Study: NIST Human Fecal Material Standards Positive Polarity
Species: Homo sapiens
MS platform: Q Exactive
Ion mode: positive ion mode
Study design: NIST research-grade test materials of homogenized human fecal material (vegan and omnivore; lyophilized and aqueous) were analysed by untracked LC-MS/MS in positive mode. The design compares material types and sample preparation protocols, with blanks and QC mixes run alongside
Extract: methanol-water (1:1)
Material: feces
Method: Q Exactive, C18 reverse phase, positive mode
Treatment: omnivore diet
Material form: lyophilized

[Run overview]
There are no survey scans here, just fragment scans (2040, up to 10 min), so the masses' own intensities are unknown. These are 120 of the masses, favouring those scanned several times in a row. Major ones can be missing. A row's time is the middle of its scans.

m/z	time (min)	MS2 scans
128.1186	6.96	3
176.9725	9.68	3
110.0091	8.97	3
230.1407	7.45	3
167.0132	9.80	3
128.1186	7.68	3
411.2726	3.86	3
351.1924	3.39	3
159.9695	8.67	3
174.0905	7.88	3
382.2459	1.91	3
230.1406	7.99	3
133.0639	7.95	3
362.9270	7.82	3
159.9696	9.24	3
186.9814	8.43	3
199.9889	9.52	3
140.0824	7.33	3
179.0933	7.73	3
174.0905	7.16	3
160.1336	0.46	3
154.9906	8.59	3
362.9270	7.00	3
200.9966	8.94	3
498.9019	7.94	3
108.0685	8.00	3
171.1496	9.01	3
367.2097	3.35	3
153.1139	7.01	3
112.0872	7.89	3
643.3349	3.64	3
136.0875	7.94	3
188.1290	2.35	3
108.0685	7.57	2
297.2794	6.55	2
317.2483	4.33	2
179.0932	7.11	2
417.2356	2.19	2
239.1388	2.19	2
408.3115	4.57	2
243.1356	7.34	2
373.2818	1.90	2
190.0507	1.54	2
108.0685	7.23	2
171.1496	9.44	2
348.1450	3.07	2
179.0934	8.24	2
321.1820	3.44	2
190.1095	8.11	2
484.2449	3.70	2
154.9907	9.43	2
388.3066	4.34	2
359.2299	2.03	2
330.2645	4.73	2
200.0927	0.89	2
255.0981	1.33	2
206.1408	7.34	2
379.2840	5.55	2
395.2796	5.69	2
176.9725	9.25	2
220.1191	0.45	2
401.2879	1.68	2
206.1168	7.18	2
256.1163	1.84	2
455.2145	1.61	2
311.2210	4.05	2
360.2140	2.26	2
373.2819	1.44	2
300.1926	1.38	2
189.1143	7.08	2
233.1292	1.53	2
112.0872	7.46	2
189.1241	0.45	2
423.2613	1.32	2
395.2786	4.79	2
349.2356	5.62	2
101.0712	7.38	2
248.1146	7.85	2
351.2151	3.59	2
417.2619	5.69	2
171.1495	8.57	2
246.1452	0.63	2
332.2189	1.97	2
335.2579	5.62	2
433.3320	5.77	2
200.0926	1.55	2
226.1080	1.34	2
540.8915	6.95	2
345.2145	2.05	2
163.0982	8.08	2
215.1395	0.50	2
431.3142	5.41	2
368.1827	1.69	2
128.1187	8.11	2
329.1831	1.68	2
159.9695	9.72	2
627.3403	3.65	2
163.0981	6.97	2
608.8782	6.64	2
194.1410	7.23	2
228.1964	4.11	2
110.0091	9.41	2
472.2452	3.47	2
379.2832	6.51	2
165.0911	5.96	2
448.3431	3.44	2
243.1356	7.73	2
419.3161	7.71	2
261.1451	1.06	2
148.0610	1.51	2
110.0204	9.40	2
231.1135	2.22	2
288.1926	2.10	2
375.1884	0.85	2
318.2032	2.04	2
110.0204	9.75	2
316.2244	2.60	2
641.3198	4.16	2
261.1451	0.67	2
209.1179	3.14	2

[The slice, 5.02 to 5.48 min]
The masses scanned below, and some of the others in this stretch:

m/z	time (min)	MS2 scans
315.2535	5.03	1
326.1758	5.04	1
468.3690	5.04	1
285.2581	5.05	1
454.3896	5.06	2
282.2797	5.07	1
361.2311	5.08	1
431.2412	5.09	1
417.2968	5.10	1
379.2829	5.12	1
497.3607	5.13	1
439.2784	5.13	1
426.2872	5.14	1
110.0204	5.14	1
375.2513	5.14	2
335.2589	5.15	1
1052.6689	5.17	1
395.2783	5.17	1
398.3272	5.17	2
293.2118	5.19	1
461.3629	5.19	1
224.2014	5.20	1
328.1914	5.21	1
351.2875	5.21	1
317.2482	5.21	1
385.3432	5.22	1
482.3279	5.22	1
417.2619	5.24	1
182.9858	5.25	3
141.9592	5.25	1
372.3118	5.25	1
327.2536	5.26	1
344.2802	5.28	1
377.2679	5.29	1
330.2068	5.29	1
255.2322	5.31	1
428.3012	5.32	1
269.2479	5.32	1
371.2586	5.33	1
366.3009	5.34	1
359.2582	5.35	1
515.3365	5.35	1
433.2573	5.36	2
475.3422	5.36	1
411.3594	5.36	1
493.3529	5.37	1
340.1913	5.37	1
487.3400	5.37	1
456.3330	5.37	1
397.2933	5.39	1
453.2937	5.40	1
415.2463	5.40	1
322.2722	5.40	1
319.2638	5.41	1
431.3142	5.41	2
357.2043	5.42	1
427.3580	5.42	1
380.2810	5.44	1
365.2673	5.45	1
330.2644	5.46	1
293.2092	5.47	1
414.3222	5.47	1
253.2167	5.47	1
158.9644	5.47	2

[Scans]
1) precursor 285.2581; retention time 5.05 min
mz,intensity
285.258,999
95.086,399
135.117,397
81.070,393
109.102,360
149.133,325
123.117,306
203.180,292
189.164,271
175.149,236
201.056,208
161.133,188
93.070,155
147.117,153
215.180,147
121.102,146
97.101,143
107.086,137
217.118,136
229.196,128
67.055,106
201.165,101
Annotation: Composition C21H33+; not identified further. (p = 0.96).
Ranked candidates:
  pregnanediol, CC(O)C1CCC2C3CCC4CC(O)CCC4(C)C3CCC12C as [M+H-2H2O]+, p=0.13
  CC=C1CCC2C3CCC4CC(O)CCC4(C)C3CCC12C as [M+H-H2O]+, p=0.03
  none of these, p=0.84
Peak assignments:
  285.258 = precursor
  229.196 = C17H25+ (C4H8 lost)
  215.180 = C16H23+ (C5H10 lost)
  203.180 = C15H23+ (C6H10 lost)
  201.165 = C15H21+ (C6H12 lost)
  189.164 = C14H21+ (C7H12 lost)
  175.149 = C13H19+ (C8H14 lost)
  161.133 = C12H17+ (C9H16 lost)
  149.133 = C11H17+ (C10H16 lost)
  147.117 = C11H15+ (C10H18 lost)
  135.117 = C10H15+ (C11H18 lost)
  123.117 = C9H15+ (C12H18 lost)
  121.102 = C9H13+ (C12H20 lost)
  109.102 = C8H13+ (C13H20 lost)
  107.086 = C8H11+ (C13H22 lost)
  97.101 = C7H13+ (C14H20 lost)
  95.086 = C7H11+ (C14H22 lost)
  93.070 = C7H9+ (C14H24 lost)
  81.070 = C6H9+
  67.055 = C5H7+

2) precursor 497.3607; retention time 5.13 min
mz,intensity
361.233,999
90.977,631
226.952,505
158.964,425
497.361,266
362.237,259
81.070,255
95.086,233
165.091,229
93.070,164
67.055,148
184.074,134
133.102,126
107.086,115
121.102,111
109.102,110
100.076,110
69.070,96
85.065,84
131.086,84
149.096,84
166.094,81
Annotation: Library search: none. No formula scored well. Small ions: 149.096 C10H13O+, 133.102 C10H13+, 131.086 C10H11+, 121.102 C9H13+, 109.102 C8H13+, 107.086 C8H11+, 100.076 C5H10NO+, 95.086 C7H11+, 93.070 C7H9+, 85.065 C5H9O+, 81.070 C6H9+, 69.070 C5H9+, 67.055 C5H7+.

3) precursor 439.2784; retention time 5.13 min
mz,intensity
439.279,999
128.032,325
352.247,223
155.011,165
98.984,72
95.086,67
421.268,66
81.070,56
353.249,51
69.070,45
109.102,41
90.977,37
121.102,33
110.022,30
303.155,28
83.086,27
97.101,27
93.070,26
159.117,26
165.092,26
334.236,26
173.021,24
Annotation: Ion C21H40N2NaO6+, likely [M+Na]+ of C21H40N2O6; structure open. (p = 0.95).
Peak assignments:
  439.279 = precursor
  421.268 = C21H38N2NaO5+ (H2O lost)
  352.247 = C18H35NNaO4+ (C3H5NO2 lost)
  334.236 = C18H33NNaO3+ (C3H7NO3 lost)
  303.155 = C11H24N2NaO6+ (C10H16 lost)
  165.092 = C10H13O2+
  159.117 = C12H15+
  128.032 = C3H7NNaO3+
  121.102 = C9H13+
  110.022 = C3H5NNaO2+
  109.102 = C8H13+
  97.101 = C7H13+
  95.086 = C7H11+
  93.070 = C7H9+
  83.086 = C6H11+
  81.070 = C6H9+
  69.070 = C5H9+

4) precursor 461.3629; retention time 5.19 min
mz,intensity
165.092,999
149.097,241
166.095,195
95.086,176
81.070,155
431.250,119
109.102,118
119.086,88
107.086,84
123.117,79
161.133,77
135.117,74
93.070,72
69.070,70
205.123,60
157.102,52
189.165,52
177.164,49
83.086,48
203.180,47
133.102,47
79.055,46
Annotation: Ion C29H49O4+, likely [M+H]+ of C29H48O4; structure open. (p = 0.80). Likely class: Prenol lipids.
Ranked candidates for C29H48O4 [M+H]+:
  13'-carboxy-alpha-tocopherol, Cc1c(C)c2c(c(C)c1O)CCC(C)(CCCC(C)CCCC(C)CCCC(C)C(=O)O)O2, p=0.32
  none of these, p=0.68
Peak assignments:
  205.123 = C13H17O2+
  203.180 = C15H23+
  189.165 = C14H21+
  177.164 = C13H21+
  165.092 = C10H13O2+
  161.133 = C12H17+
  157.102 = C12H13+
  149.097 = C10H13O+
  135.117 = C10H15+
  133.102 = C10H13+
  123.117 = C9H15+
  119.086 = C9H11+
  109.102 = C8H13+
  107.086 = C8H11+
  95.086 = C7H11+
  93.070 = C7H9+
  83.086 = C6H11+
  81.070 = C6H9+
  79.055 = C6H7+
  69.070 = C5H9+

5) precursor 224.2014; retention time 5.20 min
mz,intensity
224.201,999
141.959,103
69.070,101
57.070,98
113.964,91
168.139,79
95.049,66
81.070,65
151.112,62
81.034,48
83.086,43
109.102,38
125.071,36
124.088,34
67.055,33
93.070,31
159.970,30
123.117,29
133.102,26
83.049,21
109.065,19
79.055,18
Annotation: Composition C14H26NO+; not identified further. (p = 0.98).
Peak assignments:
  224.201 = precursor
  168.139 = C10H18NO+ (C4H8 lost)
  151.112 = C10H15O+ (C4H11N lost)
  123.117 = C9H15+ (C5H11NO lost)
  109.102 = C8H13+ (C6H13NO lost)
  109.065 = C7H9O+ (C7H17N lost)
  95.049 = C6H7O+ (C8H19N lost)
  93.070 = C7H9+ (C7H17NO lost)
  83.086 = C6H11+ (C8H15NO lost)
  83.049 = C5H7O+ (C9H19N lost)
  81.070 = C6H9+ (C8H17NO lost)
  81.034 = C5H5O+ (C9H21N lost)
  79.055 = C6H7+ (C8H19NO lost)
  69.070 = C5H9+ (C9H17NO lost)
  67.055 = C5H7+ (C9H19NO lost)
  57.070 = C4H9+ (C10H17NO lost)

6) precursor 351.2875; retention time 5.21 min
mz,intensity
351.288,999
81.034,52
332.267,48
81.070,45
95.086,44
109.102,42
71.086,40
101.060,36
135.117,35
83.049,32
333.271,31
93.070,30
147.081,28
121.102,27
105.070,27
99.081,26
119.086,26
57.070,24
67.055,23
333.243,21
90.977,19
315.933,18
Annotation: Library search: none. No formula scored well. Small ions: 135.117 C10H15+, 121.102 C9H13+, 119.086 C9H11+, 109.102 C8H13+, 105.070 C8H9+, 101.060 C5H9O2+, 99.081 C6H11O+, 95.086 C7H11+, 93.070 C7H9+, 83.049 C5H7O+, 81.070 C6H9+, 81.034 C5H5O+, 71.086 C5H11+, 67.055 C5H7+, 57.070 C4H9+.

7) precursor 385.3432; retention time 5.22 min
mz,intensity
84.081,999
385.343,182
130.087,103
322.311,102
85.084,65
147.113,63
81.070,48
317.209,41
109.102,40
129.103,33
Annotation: Ion C22H45N2O3+, likely [M+H]+ of C22H44N2O3; structure open. (p = 0.94). Likely class: Carboxylic acids and derivatives.
Ranked candidates for C22H44N2O3 [M+H]+:
  2-amino-6-(hexadecanoylamino)hexanoic acid, CCCCCCCCCCCCCCCC(=O)NCCCCC(N)C(=O)O, p=0.18
  Lys-C16:0, CCCCCCCCCCCCCCCC(=O)NC(CCCCN)C(=O)O, p=0.12
  none of these, p=0.70
Peak assignments:
  385.343 = precursor
  322.311 = C21H40NO+ (CH5NO2 lost)
  147.113 = C6H15N2O2+
  130.087 = C6H12NO2+
  84.081 = C5H10N+
  81.070 = C6H9+

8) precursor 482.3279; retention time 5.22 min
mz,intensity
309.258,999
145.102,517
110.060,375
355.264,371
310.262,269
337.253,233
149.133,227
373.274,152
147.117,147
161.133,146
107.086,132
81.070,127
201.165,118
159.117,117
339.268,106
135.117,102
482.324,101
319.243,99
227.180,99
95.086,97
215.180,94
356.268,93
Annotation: Ion C30H44NO4+, likely [M+H]+ of C30H43NO4; structure open. (p = 0.76). Likely class: Steroids and steroid derivatives.
Ranked candidates for C30H43NO4 [M+H]+:
  CC(CCC(=O)Nc1ccccc1O)C1CCC2C3CCC4CC(O)CCC4(C)C3CC(=O)C12C (in silico), p=0.07
  CC(CCC(=O)Nc1ccc(O)cc1)C1CCC2C3CCC4CC(O)CCC4(C)C3CC(=O)C12C (in silico), p=0.06
  none of these, p=0.87
Peak assignments:
  482.324 = precursor
  373.274 = C24H37O3+ (C6H7NO lost)
  355.264 = C24H35O2+ (C6H9NO2 lost)
  339.268 = C24H35O+ (C6H9NO3 lost)
  337.253 = C24H33O+ (C6H11NO3 lost)
  319.243 = C24H31+ (C6H13NO4 lost)
  309.258 = C23H33+ (C7H11NO4 lost)
  227.180 = C17H23+
  215.180 = C16H23+
  201.165 = C15H21+
  161.133 = C12H17+
  159.117 = C12H15+
  149.133 = C11H17+
  147.117 = C11H15+
  145.102 = C11H13+
  135.117 = C10H15+
  110.060 = C6H8NO+
  107.086 = C8H11+
  95.086 = C7H11+
  81.070 = C6H9+

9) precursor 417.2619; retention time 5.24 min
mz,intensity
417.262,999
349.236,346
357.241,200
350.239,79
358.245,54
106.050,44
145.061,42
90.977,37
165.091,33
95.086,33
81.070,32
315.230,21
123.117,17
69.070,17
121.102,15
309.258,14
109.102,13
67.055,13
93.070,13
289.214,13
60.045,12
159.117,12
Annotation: Ion C23H38NaO5+, likely [M+Na]+ of C23H38O5; structure open. (p = 0.84).
Peak assignments:
  417.262 = precursor
  357.241 = C21H34NaO3+ (C2H4O2 lost)
  349.236 = C19H34NaO4+ (C4H4O lost)
  315.230 = C19H32NaO2+ (C4H6O3 lost)
  165.091 = C10H13O2+
  123.117 = C9H15+
  121.102 = C9H13+
  95.086 = C7H11+
  81.070 = C6H9+
  69.070 = C5H9+

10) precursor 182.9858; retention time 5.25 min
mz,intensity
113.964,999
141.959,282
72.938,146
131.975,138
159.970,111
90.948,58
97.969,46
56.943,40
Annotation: Likely inorganic or metal-containing ion. (p = 0.80)

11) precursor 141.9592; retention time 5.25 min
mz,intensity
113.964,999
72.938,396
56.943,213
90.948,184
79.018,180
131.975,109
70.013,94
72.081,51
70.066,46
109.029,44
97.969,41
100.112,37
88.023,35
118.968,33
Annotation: Likely inorganic or metal-containing ion. (p = 0.80)

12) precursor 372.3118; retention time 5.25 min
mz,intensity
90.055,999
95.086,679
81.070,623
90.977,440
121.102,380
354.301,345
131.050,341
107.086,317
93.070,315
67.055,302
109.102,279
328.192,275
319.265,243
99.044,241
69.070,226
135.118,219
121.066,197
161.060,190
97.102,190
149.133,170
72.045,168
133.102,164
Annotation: Best ion formula, uncertain: C21H42NO4+. (p = 0.88).
Peak assignments:
  354.301 = C21H40NO3+ (H2O lost)
  319.265 = C21H35O2+ (2 H2O + NH3 lost)
  149.133 = C11H17+
  135.118 = C10H15+
  133.102 = C10H13+
  131.050 = C9H7O+
  121.102 = C9H13+
  121.066 = C8H9O+
  109.102 = C8H13+
  107.086 = C8H11+
  99.044 = C5H7O2+
  97.102 = C7H13+
  95.086 = C7H11+
  93.070 = C7H9+
  90.055 = C3H8NO2+
  81.070 = C6H9+
  72.045 = C3H6NO+
  69.070 = C5H9+
  67.055 = C5H7+

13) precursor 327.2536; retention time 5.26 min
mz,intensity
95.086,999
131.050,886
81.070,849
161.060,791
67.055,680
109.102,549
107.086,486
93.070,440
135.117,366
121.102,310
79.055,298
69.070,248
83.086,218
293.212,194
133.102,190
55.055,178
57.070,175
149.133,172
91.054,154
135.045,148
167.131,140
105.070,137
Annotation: Ion C19H35O4+, likely [M+H]+ of C19H34O4; structure open. (p = 0.73).
Peak assignments:
  293.212 = C18H29O3+
  149.133 = C11H17+ (C8H18O4 lost)
  135.117 = C10H15+ (C9H20O4 lost)
  135.045 = C8H7O2+
  133.102 = C10H13+
  131.050 = C9H7O+
  121.102 = C9H13+
  109.102 = C8H13+
  107.086 = C8H11+
  105.070 = C8H9+
  95.086 = C7H11+
  93.070 = C7H9+
  91.054 = C7H7+
  83.086 = C6H11+
  81.070 = C6H9+
  79.055 = C6H7+
  69.070 = C5H9+
  67.055 = C5H7+
  57.070 = C4H9+
  55.055 = C4H7+

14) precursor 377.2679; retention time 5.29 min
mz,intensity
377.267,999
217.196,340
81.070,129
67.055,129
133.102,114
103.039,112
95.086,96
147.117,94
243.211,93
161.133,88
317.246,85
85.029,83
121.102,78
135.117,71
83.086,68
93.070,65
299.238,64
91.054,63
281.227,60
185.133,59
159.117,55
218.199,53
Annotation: Best ion formula, uncertain: C21H38NaO4+. (p = 0.64).
Peak assignments:
  377.267 = precursor
  317.246 = C19H34NaO2+ (C2H4O2 lost)
  299.238 = C21H31O+
  281.227 = C21H29+
  243.211 = C18H27+
  217.196 = C16H25+
  185.133 = C14H17+
  161.133 = C12H17+
  159.117 = C12H15+
  147.117 = C11H15+
  135.117 = C10H15+
  133.102 = C10H13+
  121.102 = C9H13+
  103.039 = C4H7O3+
  95.086 = C7H11+
  93.070 = C7H9+
  91.054 = C7H7+
  85.029 = C4H5O2+
  83.086 = C6H11+
  81.070 = C6H9+
  67.055 = C5H7+

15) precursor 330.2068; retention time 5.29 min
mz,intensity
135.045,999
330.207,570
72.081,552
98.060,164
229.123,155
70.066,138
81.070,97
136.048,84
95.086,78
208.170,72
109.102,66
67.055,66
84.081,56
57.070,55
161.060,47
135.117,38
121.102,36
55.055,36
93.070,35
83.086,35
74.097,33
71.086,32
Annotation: [M+H]+ of C20H27NO3; best candidate, uncertain: Piperamide-C9:1, O=C(CCCCCCC=Cc1ccc2c(c1)OCO2)N1CCCC1. (p = 0.65). Likely class: Benzodioxoles.
Ranked candidates for C20H27NO3 [M+H]+:
  Piperamide-C9:1, O=C(CCCCCCC=Cc1ccc2c(c1)OCO2)N1CCCC1, p=0.65
  none of these, p=0.35
Peak assignments:
  330.207 = precursor
  229.123 = C15H17O2+ (C5H11NO lost)
  208.170 = C13H22NO+ (C7H6O2 lost)
  161.060 = C10H9O2+ (C10H19NO lost)
  135.045 = C8H7O2+ (C12H21NO lost)
  109.102 = C8H13+
  98.060 = C5H8NO+
  95.086 = C7H11+
  84.081 = C5H10N+
  81.070 = C6H9+
  72.081 = C4H10N+
  70.066 = C4H8N+
  67.055 = C5H7+
  57.070 = C4H9+

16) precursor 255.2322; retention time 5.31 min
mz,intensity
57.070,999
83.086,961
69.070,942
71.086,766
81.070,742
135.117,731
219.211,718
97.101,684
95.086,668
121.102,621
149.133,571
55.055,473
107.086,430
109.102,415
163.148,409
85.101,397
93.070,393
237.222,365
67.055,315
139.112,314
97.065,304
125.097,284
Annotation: Composition C16H31O2+; not identified further. (p = 1.00). Likely class: Fatty Acyls.
Peak assignments:
  237.222 = C16H29O+ (H2O lost)
  219.211 = C16H27+ (2 H2O lost)
  139.112 = C9H15O+ (C7H16O lost)
  135.117 = C10H15+
  125.097 = C8H13O+ (C8H18O lost)
  121.102 = C9H13+
  109.102 = C8H13+ (C8H18O2 lost)
  107.086 = C8H11+
  97.101 = C7H13+ (C9H18O2 lost)
  97.065 = C6H9O+ (C10H22O lost)
  95.086 = C7H11+ (C9H20O2 lost)
  93.070 = C7H9+
  85.101 = C6H13+ (C10H18O2 lost)
  83.086 = C6H11+ (C10H20O2 lost)
  81.070 = C6H9+ (C10H22O2 lost)
  71.086 = C5H11+ (C11H20O2 lost)
  69.070 = C5H9+ (C11H22O2 lost)
  67.055 = C5H7+ (C11H24O2 lost)
  57.070 = C4H9+ (C12H22O2 lost)
  55.055 = C4H7+

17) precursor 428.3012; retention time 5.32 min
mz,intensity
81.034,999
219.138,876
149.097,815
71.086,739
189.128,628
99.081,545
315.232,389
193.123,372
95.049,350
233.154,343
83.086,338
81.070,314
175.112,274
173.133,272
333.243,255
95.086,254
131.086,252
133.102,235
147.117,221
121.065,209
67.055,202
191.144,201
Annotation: Ion C23H42NO6+, likely [M+NH4]+ of C23H38O6; structure open. (p = 0.99).
Peak assignments:
  333.243 = C21H33O3+
  315.232 = C21H31O2+
  233.154 = C15H21O2+
  219.138 = C14H19O2+
  193.123 = C12H17O2+
  191.144 = C13H19O+
  189.128 = C13H17O+
  175.112 = C12H15O+
  173.133 = C13H17+
  149.097 = C10H13O+
  147.117 = C11H15+
  133.102 = C10H13+
  131.086 = C10H11+
  121.065 = C8H9O+
  99.081 = C6H11O+
  95.086 = C7H11+
  95.049 = C6H7O+
  83.086 = C6H11+
  81.070 = C6H9+
  81.034 = C5H5O+
  71.086 = C5H11+
  67.055 = C5H7+

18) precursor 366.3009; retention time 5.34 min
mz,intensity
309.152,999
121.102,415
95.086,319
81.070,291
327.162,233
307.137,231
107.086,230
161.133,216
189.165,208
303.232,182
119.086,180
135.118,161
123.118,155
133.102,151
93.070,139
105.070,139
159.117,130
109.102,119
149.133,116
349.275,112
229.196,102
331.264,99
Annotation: Ion C22H40NO3+, likely [M+NH4]+ of C22H36O3; structure open. (p = 0.92).
Peak assignments:
  349.275 = C22H37O3+ (NH3 lost)
  331.264 = C22H35O2+ (H2O + NH3 lost)
  303.232 = C20H31O2+
  189.165 = C14H21+ (C8H19NO3 lost)
  161.133 = C12H17+
  159.117 = C12H15+
  149.133 = C11H17+
  135.118 = C10H15+
  133.102 = C10H13+
  123.118 = C9H15+
  121.102 = C9H13+
  119.086 = C9H11+
  109.102 = C8H13+
  107.086 = C8H11+
  105.070 = C8H9+
  95.086 = C7H11+
  93.070 = C7H9+
  81.070 = C6H9+

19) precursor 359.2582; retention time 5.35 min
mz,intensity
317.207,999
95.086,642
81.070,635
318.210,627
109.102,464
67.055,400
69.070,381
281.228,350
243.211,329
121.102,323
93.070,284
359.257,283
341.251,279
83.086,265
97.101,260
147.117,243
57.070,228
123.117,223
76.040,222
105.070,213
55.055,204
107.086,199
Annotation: Best ion formula, uncertain: C23H35O3+. This scan alone may not settle the call. (p = 0.89).
Ranked candidates for C23H34O3 [M+H]+:
  Pregnenolone acetate, CC(=O)OC1CCC2(C)C(=CCC3C2CCC2(C)C(C(C)=O)CCC32)C1, p=0.12
  CC(=O)OC1CCC2(C)C(CCC3C2CCC24CCC(=O)C2CCC34)C1, p=0.12
  none of these, p=0.76
Peak assignments:
  359.257 = precursor
  281.228 = C21H29+ (C2H6O3 lost)
  243.211 = C18H27+ (C5H8O3 lost)
  147.117 = C11H15+
  123.117 = C9H15+
  121.102 = C9H13+
  109.102 = C8H13+
  107.086 = C8H11+
  105.070 = C8H9+
  97.101 = C7H13+
  95.086 = C7H11+
  93.070 = C7H9+
  83.086 = C6H11+
  81.070 = C6H9+
  69.070 = C5H9+
  67.055 = C5H7+
  57.070 = C4H9+
  55.055 = C4H7+

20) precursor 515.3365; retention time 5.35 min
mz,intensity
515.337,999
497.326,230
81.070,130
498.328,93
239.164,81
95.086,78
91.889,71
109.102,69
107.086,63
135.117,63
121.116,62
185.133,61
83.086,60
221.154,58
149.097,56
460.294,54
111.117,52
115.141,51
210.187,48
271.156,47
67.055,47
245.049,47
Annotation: Ion C29H48NaO6+, likely [M+Na]+ of C29H48O6; structure open. (p = 0.86). Likely class: Prenol lipids. Another ion of the same compound would help confirm this.
Peak assignments:
  515.337 = precursor
  497.326 = C29H46NaO5+ (H2O lost)
  271.156 = C14H23O5+
  221.154 = C14H21O2+
  185.133 = C14H17+
  149.097 = C10H13O+
  135.117 = C10H15+
  111.117 = C8H15+
  109.102 = C8H13+
  107.086 = C8H11+
  95.086 = C7H11+
  83.086 = C6H11+
  81.070 = C6H9+
  67.055 = C5H7+

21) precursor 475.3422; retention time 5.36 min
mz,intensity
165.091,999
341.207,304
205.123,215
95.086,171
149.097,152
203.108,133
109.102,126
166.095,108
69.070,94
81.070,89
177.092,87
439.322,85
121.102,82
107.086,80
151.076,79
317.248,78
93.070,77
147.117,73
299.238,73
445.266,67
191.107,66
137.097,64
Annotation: Ion C29H47O5+, likely [M+H]+ of C29H46O5; structure open. (p = 0.73). Likely class: Prenol lipids.
Peak assignments:
  439.322 = C29H43O3+ (2 H2O lost)
  317.248 = C21H33O2+ (C8H14O3 lost)
  299.238 = C21H31O+ (C8H16O4 lost)
  205.123 = C13H17O2+
  203.108 = C13H15O2+
  191.107 = C12H15O2+
  177.092 = C11H13O2+
  165.091 = C10H13O2+
  151.076 = C9H11O2+
  149.097 = C10H13O+
  147.117 = C11H15+
  137.097 = C9H13O+
  121.102 = C9H13+
  109.102 = C8H13+
  107.086 = C8H11+
  95.086 = C7H11+
  93.070 = C7H9+
  81.070 = C6H9+
  69.070 = C5H9+

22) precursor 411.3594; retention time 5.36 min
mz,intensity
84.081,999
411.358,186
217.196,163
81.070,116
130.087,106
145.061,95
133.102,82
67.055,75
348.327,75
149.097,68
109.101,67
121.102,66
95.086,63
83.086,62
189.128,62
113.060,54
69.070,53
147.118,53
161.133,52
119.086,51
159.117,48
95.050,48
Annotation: Ion C24H47N2O3+, likely [M+H]+ of C24H46N2O3; structure open. (p = 0.94). Likely class: Carboxylic acids and derivatives.
Peak assignments:
  411.358 = precursor
  348.327 = C23H42NO+ (CH5NO2 lost)
  217.196 = C16H25+
  189.128 = C13H17O+
  161.133 = C12H17+
  159.117 = C12H15+
  149.097 = C10H13O+
  147.118 = C11H15+
  145.061 = C5H9N2O3+
  133.102 = C10H13+
  130.087 = C6H12NO2+
  121.102 = C9H13+
  119.086 = C9H11+
  113.060 = C6H9O2+
  109.101 = C8H13+
  95.086 = C7H11+
  95.050 = C6H7O+
  84.081 = C5H10N+
  83.086 = C6H11+
  81.070 = C6H9+
  69.070 = C5H9+
  67.055 = C5H7+

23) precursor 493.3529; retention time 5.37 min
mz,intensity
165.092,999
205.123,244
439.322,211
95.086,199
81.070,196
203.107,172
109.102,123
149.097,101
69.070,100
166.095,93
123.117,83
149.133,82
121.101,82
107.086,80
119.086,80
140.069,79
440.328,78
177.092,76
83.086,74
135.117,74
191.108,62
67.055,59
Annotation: Comes out with scan 20, and together they fit one molecule, C29H48O6, as [M+Na]+ there and [M+H]+ here. That would make the ion C29H49O6+.
Peak assignments:
  439.322 = C29H43O3+ (3 H2O lost)
  205.123 = C13H17O2+
  203.107 = C13H15O2+
  191.108 = C12H15O2+
  177.092 = C11H13O2+
  165.092 = C10H13O2+
  149.133 = C11H17+
  149.097 = C10H13O+
  135.117 = C10H15+
  123.117 = C9H15+
  121.101 = C9H13+
  119.086 = C9H11+
  109.102 = C8H13+
  107.086 = C8H11+
  95.086 = C7H11+
  83.086 = C6H11+
  81.070 = C6H9+
  69.070 = C5H9+
  67.055 = C5H7+

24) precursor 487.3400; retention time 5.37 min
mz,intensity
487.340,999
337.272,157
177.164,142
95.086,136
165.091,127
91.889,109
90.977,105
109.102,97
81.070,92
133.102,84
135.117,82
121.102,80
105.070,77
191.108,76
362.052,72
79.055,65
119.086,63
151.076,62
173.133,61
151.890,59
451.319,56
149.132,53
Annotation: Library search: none. Formula candidates: C25H47N2O7+, score 0.11. Precursor loses 2 H2O to 451.319. Small ions: 173.133 C13H17+, 135.117 C10H15+, 133.102 C10H13+, 121.102 C9H13+, 119.086 C9H11+, 109.102 C8H13+, 105.070 C8H9+, 95.086 C7H11+, 81.070 C6H9+, 79.055 C6H7+.

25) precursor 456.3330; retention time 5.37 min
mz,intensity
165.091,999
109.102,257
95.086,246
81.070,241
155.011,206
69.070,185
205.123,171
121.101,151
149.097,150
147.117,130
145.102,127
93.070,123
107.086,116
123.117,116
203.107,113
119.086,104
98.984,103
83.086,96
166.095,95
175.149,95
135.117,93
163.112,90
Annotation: Best ion formula, uncertain: C25H46NO6+. The call may need more than this one scan. (p = 0.64).
Peak assignments:
  205.123 = C13H17O2+
  203.107 = C13H15O2+
  175.149 = C13H19+
  165.091 = C10H13O2+
  163.112 = C11H15O+
  149.097 = C10H13O+
  147.117 = C11H15+
  145.102 = C11H13+
  135.117 = C10H15+
  123.117 = C9H15+
  121.101 = C9H13+
  119.086 = C9H11+
  109.102 = C8H13+
  107.086 = C8H11+
  95.086 = C7H11+
  93.070 = C7H9+
  83.086 = C6H11+
  81.070 = C6H9+
  69.070 = C5H9+

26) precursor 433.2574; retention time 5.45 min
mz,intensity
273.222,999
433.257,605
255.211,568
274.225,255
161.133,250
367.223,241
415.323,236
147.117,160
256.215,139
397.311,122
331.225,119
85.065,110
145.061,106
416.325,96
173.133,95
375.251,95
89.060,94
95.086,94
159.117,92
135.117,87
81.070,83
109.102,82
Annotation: Comes out with scan 17, and the two masses fit one molecule, C23H38O6, as [M+NH4]+ there and [M+Na]+ here. That would make the ion C23H38NaO6+.
Peak assignments:
  433.257 = precursor
  375.251 = C21H36NaO4+ (C2H2O2 lost)
  331.225 = C19H32NaO3+ (C4H6O3 lost)
  273.222 = C19H29O+ (C4H9NaO5 lost)
  255.211 = C19H27+
  173.133 = C13H17+
  161.133 = C12H17+
  159.117 = C12H15+
  147.117 = C11H15+
  135.117 = C10H15+
  109.102 = C8H13+
  95.086 = C7H11+
  85.065 = C5H9O+
  81.070 = C6H9+

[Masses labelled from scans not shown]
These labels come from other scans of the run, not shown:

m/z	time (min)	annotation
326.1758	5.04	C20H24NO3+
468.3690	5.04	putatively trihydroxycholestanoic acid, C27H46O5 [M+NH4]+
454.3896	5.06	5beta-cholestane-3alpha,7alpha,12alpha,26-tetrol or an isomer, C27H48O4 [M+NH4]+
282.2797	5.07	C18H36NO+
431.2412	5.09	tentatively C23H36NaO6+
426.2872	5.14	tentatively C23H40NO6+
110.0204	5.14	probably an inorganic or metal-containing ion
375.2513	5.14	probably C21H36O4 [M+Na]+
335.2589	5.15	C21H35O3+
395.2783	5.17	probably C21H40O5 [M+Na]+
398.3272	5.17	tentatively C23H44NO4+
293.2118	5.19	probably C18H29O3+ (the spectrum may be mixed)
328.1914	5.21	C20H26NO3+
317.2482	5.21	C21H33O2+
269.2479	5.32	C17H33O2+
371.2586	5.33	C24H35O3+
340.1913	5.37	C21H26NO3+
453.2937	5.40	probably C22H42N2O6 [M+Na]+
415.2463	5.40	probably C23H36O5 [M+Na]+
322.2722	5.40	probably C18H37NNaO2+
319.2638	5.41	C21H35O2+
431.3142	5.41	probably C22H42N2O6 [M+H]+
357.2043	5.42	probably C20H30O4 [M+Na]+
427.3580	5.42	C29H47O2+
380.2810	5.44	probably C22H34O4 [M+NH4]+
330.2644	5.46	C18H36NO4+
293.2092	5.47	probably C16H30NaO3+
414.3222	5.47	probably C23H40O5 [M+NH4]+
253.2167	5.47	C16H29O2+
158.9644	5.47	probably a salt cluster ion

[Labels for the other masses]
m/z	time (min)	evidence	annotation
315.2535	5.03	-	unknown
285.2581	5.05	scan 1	C21H33+
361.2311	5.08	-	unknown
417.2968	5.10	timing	probably [M+H]+ of the molecule that gives 439.2784 (C21H40N2O6)
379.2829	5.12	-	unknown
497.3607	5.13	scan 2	unknown
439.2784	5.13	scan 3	probably C21H40N2O6 [M+Na]+
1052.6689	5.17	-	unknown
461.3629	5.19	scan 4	probably C29H48O4 [M+H]+
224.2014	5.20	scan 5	C14H26NO+
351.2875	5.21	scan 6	unknown
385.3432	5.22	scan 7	probably C22H44N2O3 [M+H]+
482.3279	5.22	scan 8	probably C30H43NO4 [M+H]+
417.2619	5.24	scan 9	probably C23H38O5 [M+Na]+
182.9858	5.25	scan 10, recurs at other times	probably an inorganic or metal-containing ion (perhaps background, or a peak's tail)
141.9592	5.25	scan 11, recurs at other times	probably an inorganic or metal-containing ion (perhaps background, or a peak's tail)
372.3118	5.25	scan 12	tentatively C21H42NO4+
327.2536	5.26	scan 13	probably C19H34O4 [M+H]+
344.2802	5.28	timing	probably [M+NH4]+ of the molecule that gives 327.2536 (C19H34O4)
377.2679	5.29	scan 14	tentatively C21H38NaO4+
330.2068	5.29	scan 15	tentatively Piperamide-C9:1, C20H27NO3 [M+H]+
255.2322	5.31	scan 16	C16H31O2+
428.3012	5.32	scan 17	probably C23H38O6 [M+NH4]+
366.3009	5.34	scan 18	probably C22H36O3 [M+NH4]+
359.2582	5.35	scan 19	tentatively C23H35O3+
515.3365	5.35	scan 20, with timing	probably [M+Na]+ of the molecule that gives 493.3529 (C29H48O6)
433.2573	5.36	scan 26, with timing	probably [M+Na]+ of the molecule that gives 428.3012 (C23H38O6)
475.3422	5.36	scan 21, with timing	probably [M+H-H2O]+ of the molecule that gives 493.3529 (C29H48O6)
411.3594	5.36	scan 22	probably C24H46N2O3 [M+H]+
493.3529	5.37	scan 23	probably C29H48O6 [M+H]+
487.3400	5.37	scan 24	unknown
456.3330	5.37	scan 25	tentatively C25H46NO6+
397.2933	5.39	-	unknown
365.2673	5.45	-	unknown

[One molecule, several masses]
- At 5.13 min, 2 masses probably come from one molecule, C21H40N2O6: 439.2784 [M+Na]+ and 417.2968 [M+H]+.
- At 5.26 min, 2 masses probably come from one molecule, C19H34O4: 327.2536 [M+H]+ and 344.2802 [M+NH4]+.
- At 5.32 min, 2 masses probably come from one molecule, C23H38O6: 428.3012 [M+NH4]+ and 433.2573 [M+Na]+.
- At 5.37 min, 3 masses probably come from one molecule, C29H48O6: 493.3529 [M+H]+, 515.3365 [M+Na]+ and 475.3422 [M+H-H2O]+.